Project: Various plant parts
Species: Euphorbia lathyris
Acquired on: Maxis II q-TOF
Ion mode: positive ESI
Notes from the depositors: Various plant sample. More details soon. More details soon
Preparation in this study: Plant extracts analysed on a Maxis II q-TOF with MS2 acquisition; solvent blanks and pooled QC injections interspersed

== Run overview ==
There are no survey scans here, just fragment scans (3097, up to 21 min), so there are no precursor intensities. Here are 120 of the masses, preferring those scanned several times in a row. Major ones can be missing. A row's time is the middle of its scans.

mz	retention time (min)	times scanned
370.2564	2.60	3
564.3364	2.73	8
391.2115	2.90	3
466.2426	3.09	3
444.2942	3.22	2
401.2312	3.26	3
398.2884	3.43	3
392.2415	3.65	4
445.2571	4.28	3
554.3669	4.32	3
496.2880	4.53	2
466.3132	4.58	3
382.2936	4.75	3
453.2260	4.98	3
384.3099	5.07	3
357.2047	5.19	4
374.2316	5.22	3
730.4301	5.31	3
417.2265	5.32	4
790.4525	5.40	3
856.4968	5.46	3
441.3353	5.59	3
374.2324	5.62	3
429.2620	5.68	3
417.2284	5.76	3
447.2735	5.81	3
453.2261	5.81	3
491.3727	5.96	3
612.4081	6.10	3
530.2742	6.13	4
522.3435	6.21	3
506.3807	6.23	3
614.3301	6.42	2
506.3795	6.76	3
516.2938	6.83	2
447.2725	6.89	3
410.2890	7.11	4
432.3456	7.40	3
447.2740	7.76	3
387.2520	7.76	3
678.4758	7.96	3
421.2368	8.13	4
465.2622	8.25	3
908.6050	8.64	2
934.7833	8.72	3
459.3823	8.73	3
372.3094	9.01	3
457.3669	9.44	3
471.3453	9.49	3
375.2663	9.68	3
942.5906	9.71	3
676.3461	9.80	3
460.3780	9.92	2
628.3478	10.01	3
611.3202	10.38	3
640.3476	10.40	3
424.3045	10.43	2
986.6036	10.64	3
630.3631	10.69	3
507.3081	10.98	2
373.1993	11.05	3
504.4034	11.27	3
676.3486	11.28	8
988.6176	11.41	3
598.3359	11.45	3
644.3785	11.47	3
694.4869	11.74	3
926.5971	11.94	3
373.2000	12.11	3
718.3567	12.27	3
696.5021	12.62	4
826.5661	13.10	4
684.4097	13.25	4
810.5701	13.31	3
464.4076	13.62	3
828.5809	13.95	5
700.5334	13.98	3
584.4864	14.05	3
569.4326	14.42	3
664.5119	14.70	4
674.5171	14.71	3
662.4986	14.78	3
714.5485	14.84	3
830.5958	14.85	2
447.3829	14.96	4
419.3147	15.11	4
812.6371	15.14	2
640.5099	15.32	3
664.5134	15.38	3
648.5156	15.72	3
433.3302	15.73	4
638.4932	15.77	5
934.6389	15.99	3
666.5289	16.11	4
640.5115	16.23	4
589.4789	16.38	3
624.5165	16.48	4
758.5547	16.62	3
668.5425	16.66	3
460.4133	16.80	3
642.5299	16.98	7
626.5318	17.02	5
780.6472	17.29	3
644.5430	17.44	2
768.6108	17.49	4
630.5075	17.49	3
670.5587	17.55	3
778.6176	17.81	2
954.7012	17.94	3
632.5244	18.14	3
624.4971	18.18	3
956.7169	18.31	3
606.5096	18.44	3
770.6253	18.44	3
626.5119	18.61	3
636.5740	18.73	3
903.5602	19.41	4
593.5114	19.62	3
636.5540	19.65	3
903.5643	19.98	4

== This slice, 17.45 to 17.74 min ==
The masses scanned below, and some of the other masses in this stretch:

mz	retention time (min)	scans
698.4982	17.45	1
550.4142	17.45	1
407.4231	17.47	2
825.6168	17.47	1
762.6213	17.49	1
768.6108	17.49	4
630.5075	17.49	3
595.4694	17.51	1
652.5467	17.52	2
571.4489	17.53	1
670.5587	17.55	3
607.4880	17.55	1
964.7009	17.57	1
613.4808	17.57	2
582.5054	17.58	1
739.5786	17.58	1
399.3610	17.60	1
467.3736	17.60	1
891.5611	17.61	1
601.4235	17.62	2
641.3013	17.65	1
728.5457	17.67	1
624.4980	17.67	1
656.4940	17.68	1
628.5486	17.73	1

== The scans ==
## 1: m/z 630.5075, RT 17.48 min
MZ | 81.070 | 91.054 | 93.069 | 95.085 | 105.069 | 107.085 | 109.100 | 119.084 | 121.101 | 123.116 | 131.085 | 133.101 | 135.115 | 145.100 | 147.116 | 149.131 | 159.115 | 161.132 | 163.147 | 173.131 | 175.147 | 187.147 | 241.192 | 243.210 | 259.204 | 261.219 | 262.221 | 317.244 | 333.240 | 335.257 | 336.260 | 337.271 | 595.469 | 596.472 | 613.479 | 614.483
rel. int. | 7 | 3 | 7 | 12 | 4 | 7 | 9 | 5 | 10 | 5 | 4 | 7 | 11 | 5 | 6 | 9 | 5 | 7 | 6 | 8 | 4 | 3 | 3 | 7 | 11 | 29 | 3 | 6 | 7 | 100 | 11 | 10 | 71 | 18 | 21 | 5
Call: Lipid: DG 18:3_18:3 (C39H64O5, [M+NH4]+).
Peak formulas, by exact mass:
81.070 = C6H9+
93.069 = C7H9+
95.085 = C7H11+
107.085 = C8H11+
109.100 = C8H13+
119.084 = C9H11+
123.116 = C9H15+
135.115 = C10H15+
145.100 = C11H13+
147.116 = C11H15+
159.115 = C12H15+
163.147 = C12H19+
173.131 = C13H17+
243.210 = C18H27+
259.204 = C18H27O+
261.219 = C18H29O+
317.244 = C21H33O2+
333.240 = C21H33O3+
335.257 = C21H35O3+
337.271 = C21H37O3+
595.469 = C39H63O4+ (H2O + NH3 lost)
613.479 = C39H65O5+ (NH3 lost)

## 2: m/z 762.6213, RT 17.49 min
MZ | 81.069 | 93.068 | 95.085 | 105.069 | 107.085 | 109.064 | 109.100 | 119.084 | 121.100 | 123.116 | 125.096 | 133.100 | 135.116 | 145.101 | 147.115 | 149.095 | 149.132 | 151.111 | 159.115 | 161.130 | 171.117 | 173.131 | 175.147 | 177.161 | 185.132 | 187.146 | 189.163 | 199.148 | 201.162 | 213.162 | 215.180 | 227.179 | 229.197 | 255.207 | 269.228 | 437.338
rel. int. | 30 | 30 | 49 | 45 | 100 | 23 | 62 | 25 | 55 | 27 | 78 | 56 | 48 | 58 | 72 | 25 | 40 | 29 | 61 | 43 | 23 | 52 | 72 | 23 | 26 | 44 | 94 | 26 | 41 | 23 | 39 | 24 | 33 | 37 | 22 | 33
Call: By mass alone: 173.131 C13H17+, 171.117 C13H15+, 159.115 C12H15+, 145.101 C11H13+, 135.116 C10H15+, 125.096 C8H13O+, 123.116 C9H15+, 107.085 C8H11+, 105.069 C8H9+, 95.085 C7H11+, 81.069 C6H9+. No formula scored well. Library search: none.

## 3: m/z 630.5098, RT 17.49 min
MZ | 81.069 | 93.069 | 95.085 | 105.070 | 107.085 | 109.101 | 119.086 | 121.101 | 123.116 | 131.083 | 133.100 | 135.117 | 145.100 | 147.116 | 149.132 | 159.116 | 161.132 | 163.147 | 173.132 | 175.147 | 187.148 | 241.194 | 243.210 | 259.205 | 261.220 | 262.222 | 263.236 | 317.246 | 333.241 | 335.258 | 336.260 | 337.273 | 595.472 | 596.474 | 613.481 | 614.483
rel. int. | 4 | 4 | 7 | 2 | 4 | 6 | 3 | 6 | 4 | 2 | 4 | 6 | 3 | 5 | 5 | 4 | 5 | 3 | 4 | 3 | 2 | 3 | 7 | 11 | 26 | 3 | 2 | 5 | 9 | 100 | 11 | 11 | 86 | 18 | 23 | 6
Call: The ion is C39H68NO5+. Class: Glycerolipids.
Peak formulas, by exact mass:
81.069 = C6H9+
95.085 = C7H11+
109.101 = C8H13+
135.117 = C10H15+
147.116 = C11H15+
159.116 = C12H15+
173.132 = C13H17+
243.210 = C18H27+
259.205 = C18H27O+
261.220 = C18H29O+
317.246 = C21H33O2+
333.241 = C21H33O3+
337.273 = C21H37O3+
595.472 = C39H63O4+ (H2O + NH3 lost)
613.481 = C39H65O5+ (NH3 lost)

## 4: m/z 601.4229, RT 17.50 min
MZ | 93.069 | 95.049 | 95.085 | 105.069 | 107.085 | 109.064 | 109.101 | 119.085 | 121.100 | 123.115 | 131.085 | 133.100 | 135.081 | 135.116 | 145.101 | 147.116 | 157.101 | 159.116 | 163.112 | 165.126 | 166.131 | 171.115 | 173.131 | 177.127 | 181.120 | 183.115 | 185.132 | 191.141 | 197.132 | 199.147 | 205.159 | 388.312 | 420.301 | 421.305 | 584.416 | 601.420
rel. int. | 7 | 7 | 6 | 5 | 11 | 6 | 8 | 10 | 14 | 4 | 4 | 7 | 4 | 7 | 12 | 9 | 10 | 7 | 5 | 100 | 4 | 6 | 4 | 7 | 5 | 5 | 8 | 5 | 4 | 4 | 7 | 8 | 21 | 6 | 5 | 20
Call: The ion is C40H57O4+.
Peak formulas, by exact mass:
93.069 = C7H9+
95.049 = C6H7O+
95.085 = C7H11+
105.069 = C8H9+
107.085 = C8H11+
109.064 = C7H9O+
109.101 = C8H13+
119.085 = C9H11+
123.115 = C9H15+
135.116 = C10H15+
145.101 = C11H13+
147.116 = C11H15+
157.101 = C12H13+
159.116 = C12H15+
165.126 = C11H17O+
171.115 = C13H15+
177.127 = C12H17O+
181.120 = C11H17O2+
183.115 = C14H15+
185.132 = C14H17+
191.141 = C13H19O+
199.147 = C15H19+
205.159 = C14H21O+
420.301 = C29H40O2+•
601.420 = C40H57O4+ (precursor)

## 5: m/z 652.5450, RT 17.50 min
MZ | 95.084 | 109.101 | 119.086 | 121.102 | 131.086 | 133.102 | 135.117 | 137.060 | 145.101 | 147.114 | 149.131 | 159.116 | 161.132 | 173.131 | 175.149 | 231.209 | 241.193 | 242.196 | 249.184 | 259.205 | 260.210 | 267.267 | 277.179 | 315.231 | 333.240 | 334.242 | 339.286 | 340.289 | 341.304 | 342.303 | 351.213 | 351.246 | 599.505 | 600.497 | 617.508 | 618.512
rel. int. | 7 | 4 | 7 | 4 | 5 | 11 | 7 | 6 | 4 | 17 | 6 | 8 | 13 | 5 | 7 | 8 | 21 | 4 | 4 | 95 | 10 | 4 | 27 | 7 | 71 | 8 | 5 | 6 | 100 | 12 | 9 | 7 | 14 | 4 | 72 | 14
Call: Tentative composition C39H74NO6+.
Peak formulas, by exact mass:
95.084 = C7H11+
109.101 = C8H13+
119.086 = C9H11+
135.117 = C10H15+
137.060 = C8H9O2+
159.116 = C12H15+
173.131 = C13H17+
231.209 = C17H27+
241.193 = C18H25+
249.184 = C16H25O2+
259.205 = C18H27O+
267.267 = C18H35O+
277.179 = C17H25O3+
315.231 = C21H31O2+
333.240 = C21H33O3+
339.286 = C21H39O3+
341.304 = C21H41O3+
351.213 = C20H31O5+
617.508 = C39H69O5+ (H2O + NH3 lost)

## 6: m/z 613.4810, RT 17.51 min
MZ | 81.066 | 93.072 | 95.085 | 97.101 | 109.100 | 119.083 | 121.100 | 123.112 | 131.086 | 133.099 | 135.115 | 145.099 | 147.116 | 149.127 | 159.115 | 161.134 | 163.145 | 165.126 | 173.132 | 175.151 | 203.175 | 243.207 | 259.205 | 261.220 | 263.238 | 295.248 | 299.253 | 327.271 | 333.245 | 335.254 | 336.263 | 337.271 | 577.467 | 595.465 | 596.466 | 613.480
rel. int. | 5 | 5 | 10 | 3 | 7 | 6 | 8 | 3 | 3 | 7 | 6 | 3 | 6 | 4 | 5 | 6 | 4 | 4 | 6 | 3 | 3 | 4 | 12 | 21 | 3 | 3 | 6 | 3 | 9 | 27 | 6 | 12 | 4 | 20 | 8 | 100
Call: Appears at about the same time as scan 1, and together they fit one molecule, C39H64O5, as [M+NH4]+ there and [M+H]+ here. That would make the ion C39H65O5+.
Peak formulas, by exact mass:
95.085 = C7H11+
97.101 = C7H13+
109.100 = C8H13+
131.086 = C10H11+
135.115 = C10H15+
145.099 = C11H13+
147.116 = C11H15+
159.115 = C12H15+
165.126 = C11H17O+
173.132 = C13H17+
259.205 = C18H27O+
261.220 = C18H29O+
335.254 = C21H35O3+
336.263 = C21H36O3+•
337.271 = C21H37O3+
595.465 = C39H63O4+ (H2O lost)
613.480 = C39H65O5+ (precursor)

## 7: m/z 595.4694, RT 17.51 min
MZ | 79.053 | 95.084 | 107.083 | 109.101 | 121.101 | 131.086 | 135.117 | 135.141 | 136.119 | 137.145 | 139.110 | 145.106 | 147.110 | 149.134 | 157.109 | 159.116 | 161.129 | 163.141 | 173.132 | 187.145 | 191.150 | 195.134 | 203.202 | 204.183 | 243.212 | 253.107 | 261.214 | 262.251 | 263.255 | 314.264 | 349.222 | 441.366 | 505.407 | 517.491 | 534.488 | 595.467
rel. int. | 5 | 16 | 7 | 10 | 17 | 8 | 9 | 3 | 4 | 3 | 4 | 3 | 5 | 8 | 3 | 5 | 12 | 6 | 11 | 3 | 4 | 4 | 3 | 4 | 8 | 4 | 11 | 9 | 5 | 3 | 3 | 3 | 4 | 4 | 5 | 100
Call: Tentative composition C39H63O4+.

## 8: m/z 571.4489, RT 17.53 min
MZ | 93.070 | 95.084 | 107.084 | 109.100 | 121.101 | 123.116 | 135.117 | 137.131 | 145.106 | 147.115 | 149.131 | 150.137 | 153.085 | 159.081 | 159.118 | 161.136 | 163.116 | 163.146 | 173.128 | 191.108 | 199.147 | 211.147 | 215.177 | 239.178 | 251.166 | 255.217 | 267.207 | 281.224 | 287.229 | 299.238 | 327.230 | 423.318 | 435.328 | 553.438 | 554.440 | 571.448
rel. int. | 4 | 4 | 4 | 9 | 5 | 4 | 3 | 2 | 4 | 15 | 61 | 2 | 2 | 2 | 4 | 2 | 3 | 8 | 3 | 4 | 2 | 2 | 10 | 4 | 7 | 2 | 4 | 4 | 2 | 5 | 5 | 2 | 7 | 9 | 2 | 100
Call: Tentative composition C40H59O2+.
Ranked candidates for C40H58O2 [M+H]+:
0.13 Cucumariaxanthin B, CC(C=CC=C(C)C=CC1C(C)C(=O)CCC1(C)C)=CC=CC=C(C)C=CC=C(C)C=CC1C(C)C(O)CCC1(C)C
0.05 CCCCCCCCCC=CC=CC=CC=CC=CC(=O)OCC=C(C)C=CC=C(C)C=CC1=C(C)CCCC1(C)C
0.03 CC(C=CC1=C(C)C(O)CCC1(C)C)=CC=CC(C)=CCCC=C(C)C=CC=C(C)C=CC1=C(C)C(O)CCC1(C)C
0.79 not listed
Peak formulas, by exact mass:
93.070 = C7H9+
107.084 = C8H11+
109.100 = C8H13+
123.116 = C9H15+
135.117 = C10H15+
215.177 = C16H23+
239.178 = C18H23+
281.224 = C21H29+
327.230 = C22H31O2+
553.438 = C40H57O+ (H2O lost)
571.448 = C40H59O2+ (precursor)

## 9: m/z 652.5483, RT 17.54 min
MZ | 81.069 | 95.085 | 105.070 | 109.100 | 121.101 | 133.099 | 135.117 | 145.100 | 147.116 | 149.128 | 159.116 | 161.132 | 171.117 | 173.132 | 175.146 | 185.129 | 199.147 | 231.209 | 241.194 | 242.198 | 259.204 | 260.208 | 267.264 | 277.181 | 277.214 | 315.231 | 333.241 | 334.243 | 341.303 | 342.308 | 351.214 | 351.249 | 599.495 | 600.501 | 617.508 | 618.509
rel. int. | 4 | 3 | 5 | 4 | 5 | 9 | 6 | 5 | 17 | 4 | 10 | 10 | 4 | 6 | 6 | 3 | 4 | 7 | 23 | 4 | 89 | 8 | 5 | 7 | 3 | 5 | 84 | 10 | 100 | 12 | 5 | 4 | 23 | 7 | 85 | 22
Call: Tentative composition C39H74NO6+.
Peak formulas, by exact mass:
105.070 = C8H9+
109.100 = C8H13+
135.117 = C10H15+
145.100 = C11H13+
147.116 = C11H15+
159.116 = C12H15+
171.117 = C13H15+
173.132 = C13H17+
175.146 = C13H19+
231.209 = C17H27+
241.194 = C18H25+
259.204 = C18H27O+
315.231 = C21H31O2+
333.241 = C21H33O3+
341.303 = C21H41O3+
351.214 = C20H31O5+
617.508 = C39H69O5+ (H2O + NH3 lost)

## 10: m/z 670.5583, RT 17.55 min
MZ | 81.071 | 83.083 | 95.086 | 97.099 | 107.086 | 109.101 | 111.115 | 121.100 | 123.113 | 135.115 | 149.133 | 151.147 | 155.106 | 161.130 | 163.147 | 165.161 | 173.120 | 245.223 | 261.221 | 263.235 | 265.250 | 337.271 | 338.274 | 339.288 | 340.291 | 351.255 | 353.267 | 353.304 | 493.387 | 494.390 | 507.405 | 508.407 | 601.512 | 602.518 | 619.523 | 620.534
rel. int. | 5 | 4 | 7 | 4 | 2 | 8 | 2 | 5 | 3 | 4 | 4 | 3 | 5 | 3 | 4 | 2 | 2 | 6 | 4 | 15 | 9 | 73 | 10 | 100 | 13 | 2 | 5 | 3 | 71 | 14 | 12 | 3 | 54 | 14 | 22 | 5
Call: Ion C39H76NO7+, likely [M+NH4]+ of C39H72O7; structure open.

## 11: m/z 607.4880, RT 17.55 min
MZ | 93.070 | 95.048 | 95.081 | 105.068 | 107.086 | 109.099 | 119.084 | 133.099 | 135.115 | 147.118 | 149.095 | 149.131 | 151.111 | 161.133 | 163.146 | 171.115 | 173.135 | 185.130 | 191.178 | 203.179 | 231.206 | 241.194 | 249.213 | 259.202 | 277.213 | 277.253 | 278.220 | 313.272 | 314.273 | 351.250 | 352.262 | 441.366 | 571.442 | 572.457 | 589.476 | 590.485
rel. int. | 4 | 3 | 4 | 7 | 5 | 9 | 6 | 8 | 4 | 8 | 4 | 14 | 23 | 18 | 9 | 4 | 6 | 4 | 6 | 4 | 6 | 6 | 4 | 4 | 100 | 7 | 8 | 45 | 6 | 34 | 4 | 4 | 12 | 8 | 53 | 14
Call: Tentative composition C37H67O6+. Another ion of the same compound would help confirm this.
Peak formulas, by exact mass:
93.070 = C7H9+
149.095 = C10H13O+
151.111 = C10H15O+
163.146 = C12H19+
191.178 = C14H23+
241.194 = C18H25+
313.272 = C19H37O3+
351.250 = C21H35O4+
589.476 = C37H65O5+ (H2O lost)
590.485 = C37H66O5+•

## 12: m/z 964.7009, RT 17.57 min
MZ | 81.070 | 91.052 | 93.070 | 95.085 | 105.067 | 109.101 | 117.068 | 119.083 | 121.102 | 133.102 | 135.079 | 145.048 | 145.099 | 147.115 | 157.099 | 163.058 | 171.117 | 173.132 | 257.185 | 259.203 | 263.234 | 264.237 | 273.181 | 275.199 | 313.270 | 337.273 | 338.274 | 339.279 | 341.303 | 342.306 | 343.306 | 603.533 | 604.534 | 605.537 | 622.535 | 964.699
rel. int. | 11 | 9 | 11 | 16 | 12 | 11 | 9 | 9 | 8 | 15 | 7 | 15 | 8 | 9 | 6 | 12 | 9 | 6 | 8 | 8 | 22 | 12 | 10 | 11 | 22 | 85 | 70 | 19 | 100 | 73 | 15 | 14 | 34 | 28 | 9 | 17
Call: By mass alone: 173.132 C13H17+, 147.115 C11H15+, 109.101 C8H13+, 95.085 C7H11+, 93.070 C7H9+, 81.070 C6H9+. No formula scored well. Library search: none.

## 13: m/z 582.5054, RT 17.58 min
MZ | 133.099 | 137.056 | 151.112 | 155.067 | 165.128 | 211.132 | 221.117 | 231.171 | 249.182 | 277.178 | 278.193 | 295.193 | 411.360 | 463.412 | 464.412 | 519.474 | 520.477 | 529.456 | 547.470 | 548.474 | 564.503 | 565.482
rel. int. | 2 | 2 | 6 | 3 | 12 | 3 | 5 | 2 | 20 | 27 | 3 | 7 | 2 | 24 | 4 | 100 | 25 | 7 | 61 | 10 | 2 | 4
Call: Ion C35H68NO5+, likely [M+NH4]+ of C35H64O5; structure open.
Peak formulas, by exact mass:
221.117 = C13H17O3+
277.178 = C17H25O3+
463.412 = C30H55O3+ (C5H13NO2 lost)
519.474 = C34H63O3+ (CH5NO2 lost)
529.456 = C35H61O3+ (2 H2O + NH3 lost)
547.470 = C35H63O4+ (H2O + NH3 lost)

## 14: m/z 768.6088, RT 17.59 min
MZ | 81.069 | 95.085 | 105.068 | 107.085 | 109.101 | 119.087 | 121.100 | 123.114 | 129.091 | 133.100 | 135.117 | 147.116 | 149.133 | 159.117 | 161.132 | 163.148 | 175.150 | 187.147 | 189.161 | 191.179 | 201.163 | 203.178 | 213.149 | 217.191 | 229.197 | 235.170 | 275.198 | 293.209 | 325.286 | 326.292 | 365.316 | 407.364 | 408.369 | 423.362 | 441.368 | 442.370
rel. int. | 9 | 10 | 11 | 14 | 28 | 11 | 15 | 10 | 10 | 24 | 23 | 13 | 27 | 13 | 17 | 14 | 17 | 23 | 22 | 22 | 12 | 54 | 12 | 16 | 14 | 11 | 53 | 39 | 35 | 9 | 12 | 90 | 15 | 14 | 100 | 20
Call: Ion C48H82NO6+, likely [M+NH4]+ of C48H78O6; structure open.
Peak formulas, by exact mass:
81.069 = C6H9+
95.085 = C7H11+
107.085 = C8H11+
109.101 = C8H13+
129.091 = C7H13O2+
135.117 = C10H15+
147.116 = C11H15+
163.148 = C12H19+
187.147 = C14H19+
191.179 = C14H23+
201.163 = C15H21+
203.178 = C15H23+
213.149 = C15H19N+•
275.198 = C18H27O2+
293.209 = C18H29O3+
325.286 = C24H37+
365.316 = C27H41+
407.364 = C30H47+
423.362 = C30H47O+
441.368 = C30H49O2+

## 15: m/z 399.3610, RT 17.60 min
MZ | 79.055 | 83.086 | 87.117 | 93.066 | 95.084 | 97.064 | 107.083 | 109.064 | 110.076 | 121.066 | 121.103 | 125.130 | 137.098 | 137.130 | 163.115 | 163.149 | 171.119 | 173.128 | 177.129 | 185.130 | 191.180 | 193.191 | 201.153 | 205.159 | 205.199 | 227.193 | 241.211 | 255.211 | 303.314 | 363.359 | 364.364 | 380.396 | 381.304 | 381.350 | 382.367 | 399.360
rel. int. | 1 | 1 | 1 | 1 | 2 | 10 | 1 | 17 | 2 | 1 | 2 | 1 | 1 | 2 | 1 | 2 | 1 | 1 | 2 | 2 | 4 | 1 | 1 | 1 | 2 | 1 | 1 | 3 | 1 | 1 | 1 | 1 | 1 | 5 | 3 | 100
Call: Ion C28H47O+, likely [M+H]+ of C28H46O; structure open. Class: Steroids and steroid derivatives.
Ranked candidates for C28H46O [M+H]+:
0.29 CCC(C)CCCC(C)C1CCC2C3CCC4=CC(=O)CCC4(C)C3CCC12C
0.11 Dihydrotachysterol, CC1CCC(O)CC1=CC=C1CCCC2(C)C1CCC2C(C)C=CC(C)C(C)C
0.06 campest-4-en-3-one, CC(C)C(C)CCC(C)C1CCC2C3CCC4=CC(=O)CCC4(C)C3CCC12C
0.05 CC(C)CCCC(C)C1CCC2C3C(C)CC4=CC(=O)CCC4(C)C3CCC12C
0.03 CCC(CCCC(C)C)C1CCC2C3CCC4=CC(=O)CCC4(C)C3CCC12C
0.46 not listed
Peak formulas, by exact mass:
79.055 = C6H7+
87.117 = C6H15+
95.084 = C7H11+
97.064 = C6H9O+
109.064 = C7H9O+
205.159 = C14H21O+ (C14H26 lost)
381.350 = C28H45+ (H2O lost)
399.360 = C28H47O+ (precursor)

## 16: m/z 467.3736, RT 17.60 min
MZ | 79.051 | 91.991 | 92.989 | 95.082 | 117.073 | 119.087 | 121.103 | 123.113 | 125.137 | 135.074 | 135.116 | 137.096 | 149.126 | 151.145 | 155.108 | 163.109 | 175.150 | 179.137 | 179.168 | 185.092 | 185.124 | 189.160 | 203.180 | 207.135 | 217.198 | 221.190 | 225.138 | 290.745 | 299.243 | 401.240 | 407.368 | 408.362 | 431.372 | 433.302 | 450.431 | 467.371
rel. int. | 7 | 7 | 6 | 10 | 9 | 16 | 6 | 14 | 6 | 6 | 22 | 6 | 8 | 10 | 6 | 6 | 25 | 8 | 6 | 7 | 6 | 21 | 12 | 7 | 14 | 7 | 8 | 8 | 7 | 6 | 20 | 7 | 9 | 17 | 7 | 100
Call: By mass alone: 137.096 C9H13O+, 135.116 C10H15+. No formula scored well. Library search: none.

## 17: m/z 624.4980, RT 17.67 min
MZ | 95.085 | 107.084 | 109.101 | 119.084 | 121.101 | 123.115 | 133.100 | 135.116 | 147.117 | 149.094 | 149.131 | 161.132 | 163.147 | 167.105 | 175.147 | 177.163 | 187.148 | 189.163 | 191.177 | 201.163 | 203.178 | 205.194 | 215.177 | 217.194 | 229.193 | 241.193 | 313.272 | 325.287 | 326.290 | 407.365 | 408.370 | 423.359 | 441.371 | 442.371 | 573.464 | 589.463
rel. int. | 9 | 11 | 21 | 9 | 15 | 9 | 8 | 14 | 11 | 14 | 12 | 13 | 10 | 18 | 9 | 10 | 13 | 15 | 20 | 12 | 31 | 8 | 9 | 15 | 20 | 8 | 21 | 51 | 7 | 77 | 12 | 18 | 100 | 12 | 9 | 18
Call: Ion C40H66NO4+, likely [M+NH4]+ of C40H62O4; structure open.
Peak formulas, by exact mass:
95.085 = C7H11+
107.084 = C8H11+
109.101 = C8H13+
119.084 = C9H11+
135.116 = C10H15+
147.117 = C11H15+
149.094 = C10H13O+
163.147 = C12H19+
167.105 = C10H15O2+
175.147 = C13H19+
177.163 = C13H21+
187.148 = C14H19+
189.163 = C14H21+
191.177 = C14H23+
201.163 = C15H21+
203.178 = C15H23+
205.194 = C15H25+
215.177 = C16H23+
217.194 = C16H25+
229.193 = C17H25+
241.193 = C18H25+
313.272 = C19H37O3+
325.287 = C24H37+
407.365 = C30H47+
423.359 = C30H47O+
441.371 = C30H49O2+ (C10H17NO2 lost)

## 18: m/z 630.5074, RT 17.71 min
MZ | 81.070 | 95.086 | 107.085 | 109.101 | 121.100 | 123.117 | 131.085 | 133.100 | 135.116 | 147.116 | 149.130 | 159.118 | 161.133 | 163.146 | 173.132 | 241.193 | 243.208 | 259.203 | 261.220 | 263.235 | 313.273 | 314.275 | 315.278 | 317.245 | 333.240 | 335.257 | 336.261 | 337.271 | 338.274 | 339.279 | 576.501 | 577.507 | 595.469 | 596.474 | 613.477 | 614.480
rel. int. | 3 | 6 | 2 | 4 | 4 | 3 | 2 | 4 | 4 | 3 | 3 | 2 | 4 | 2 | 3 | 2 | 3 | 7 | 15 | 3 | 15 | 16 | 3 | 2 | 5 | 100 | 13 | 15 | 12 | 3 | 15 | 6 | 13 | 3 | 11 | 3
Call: The fragments point to diacylglycerol: DG 18:3_18:3, C39H64O5, [M+NH4]+.
Peak formulas, by exact mass:
95.086 = C7H11+
109.101 = C8H13+
259.203 = C18H27O+
261.220 = C18H29O+
313.273 = C19H37O3+
333.240 = C21H33O3+
335.257 = C21H35O3+
337.271 = C21H37O3+
595.469 = C39H63O4+ (H2O + NH3 lost)
613.477 = C39H65O5+ (NH3 lost)

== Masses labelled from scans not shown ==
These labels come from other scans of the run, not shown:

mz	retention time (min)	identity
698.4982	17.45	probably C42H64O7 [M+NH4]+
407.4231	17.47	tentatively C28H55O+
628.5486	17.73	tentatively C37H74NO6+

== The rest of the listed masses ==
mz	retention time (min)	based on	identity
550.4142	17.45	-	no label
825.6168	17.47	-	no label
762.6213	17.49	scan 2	no label
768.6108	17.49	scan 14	probably C48H78O6 [M+NH4]+
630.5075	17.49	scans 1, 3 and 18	DG 18:3_18:3, C39H64O5 [M+NH4]+
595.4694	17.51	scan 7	tentatively C39H63O4+
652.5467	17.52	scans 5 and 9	tentatively C39H74NO6+
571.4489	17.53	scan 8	tentatively C40H59O2+
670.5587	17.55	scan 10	probably C39H72O7 [M+NH4]+
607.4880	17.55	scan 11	tentatively C37H67O6+
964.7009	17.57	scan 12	no label
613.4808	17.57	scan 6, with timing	probably [M+H]+ of the molecule that gives 630.5075 (DG 18:3_18:3)
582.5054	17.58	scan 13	probably C35H64O5 [M+NH4]+
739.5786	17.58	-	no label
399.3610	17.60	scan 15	probably C28H46O [M+H]+
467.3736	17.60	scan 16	no label
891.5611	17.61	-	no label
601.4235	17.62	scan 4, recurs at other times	C40H57O4+ (perhaps background, or a peak's tail)
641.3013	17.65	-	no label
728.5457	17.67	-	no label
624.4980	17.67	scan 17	probably C40H62O4 [M+NH4]+
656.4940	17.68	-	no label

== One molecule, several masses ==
- At 17.49 min, 2 masses probably come from one molecule, DG 18:3_18:3 (C39H64O5): 630.5075 [M+NH4]+ and 613.4808 [M+H]+.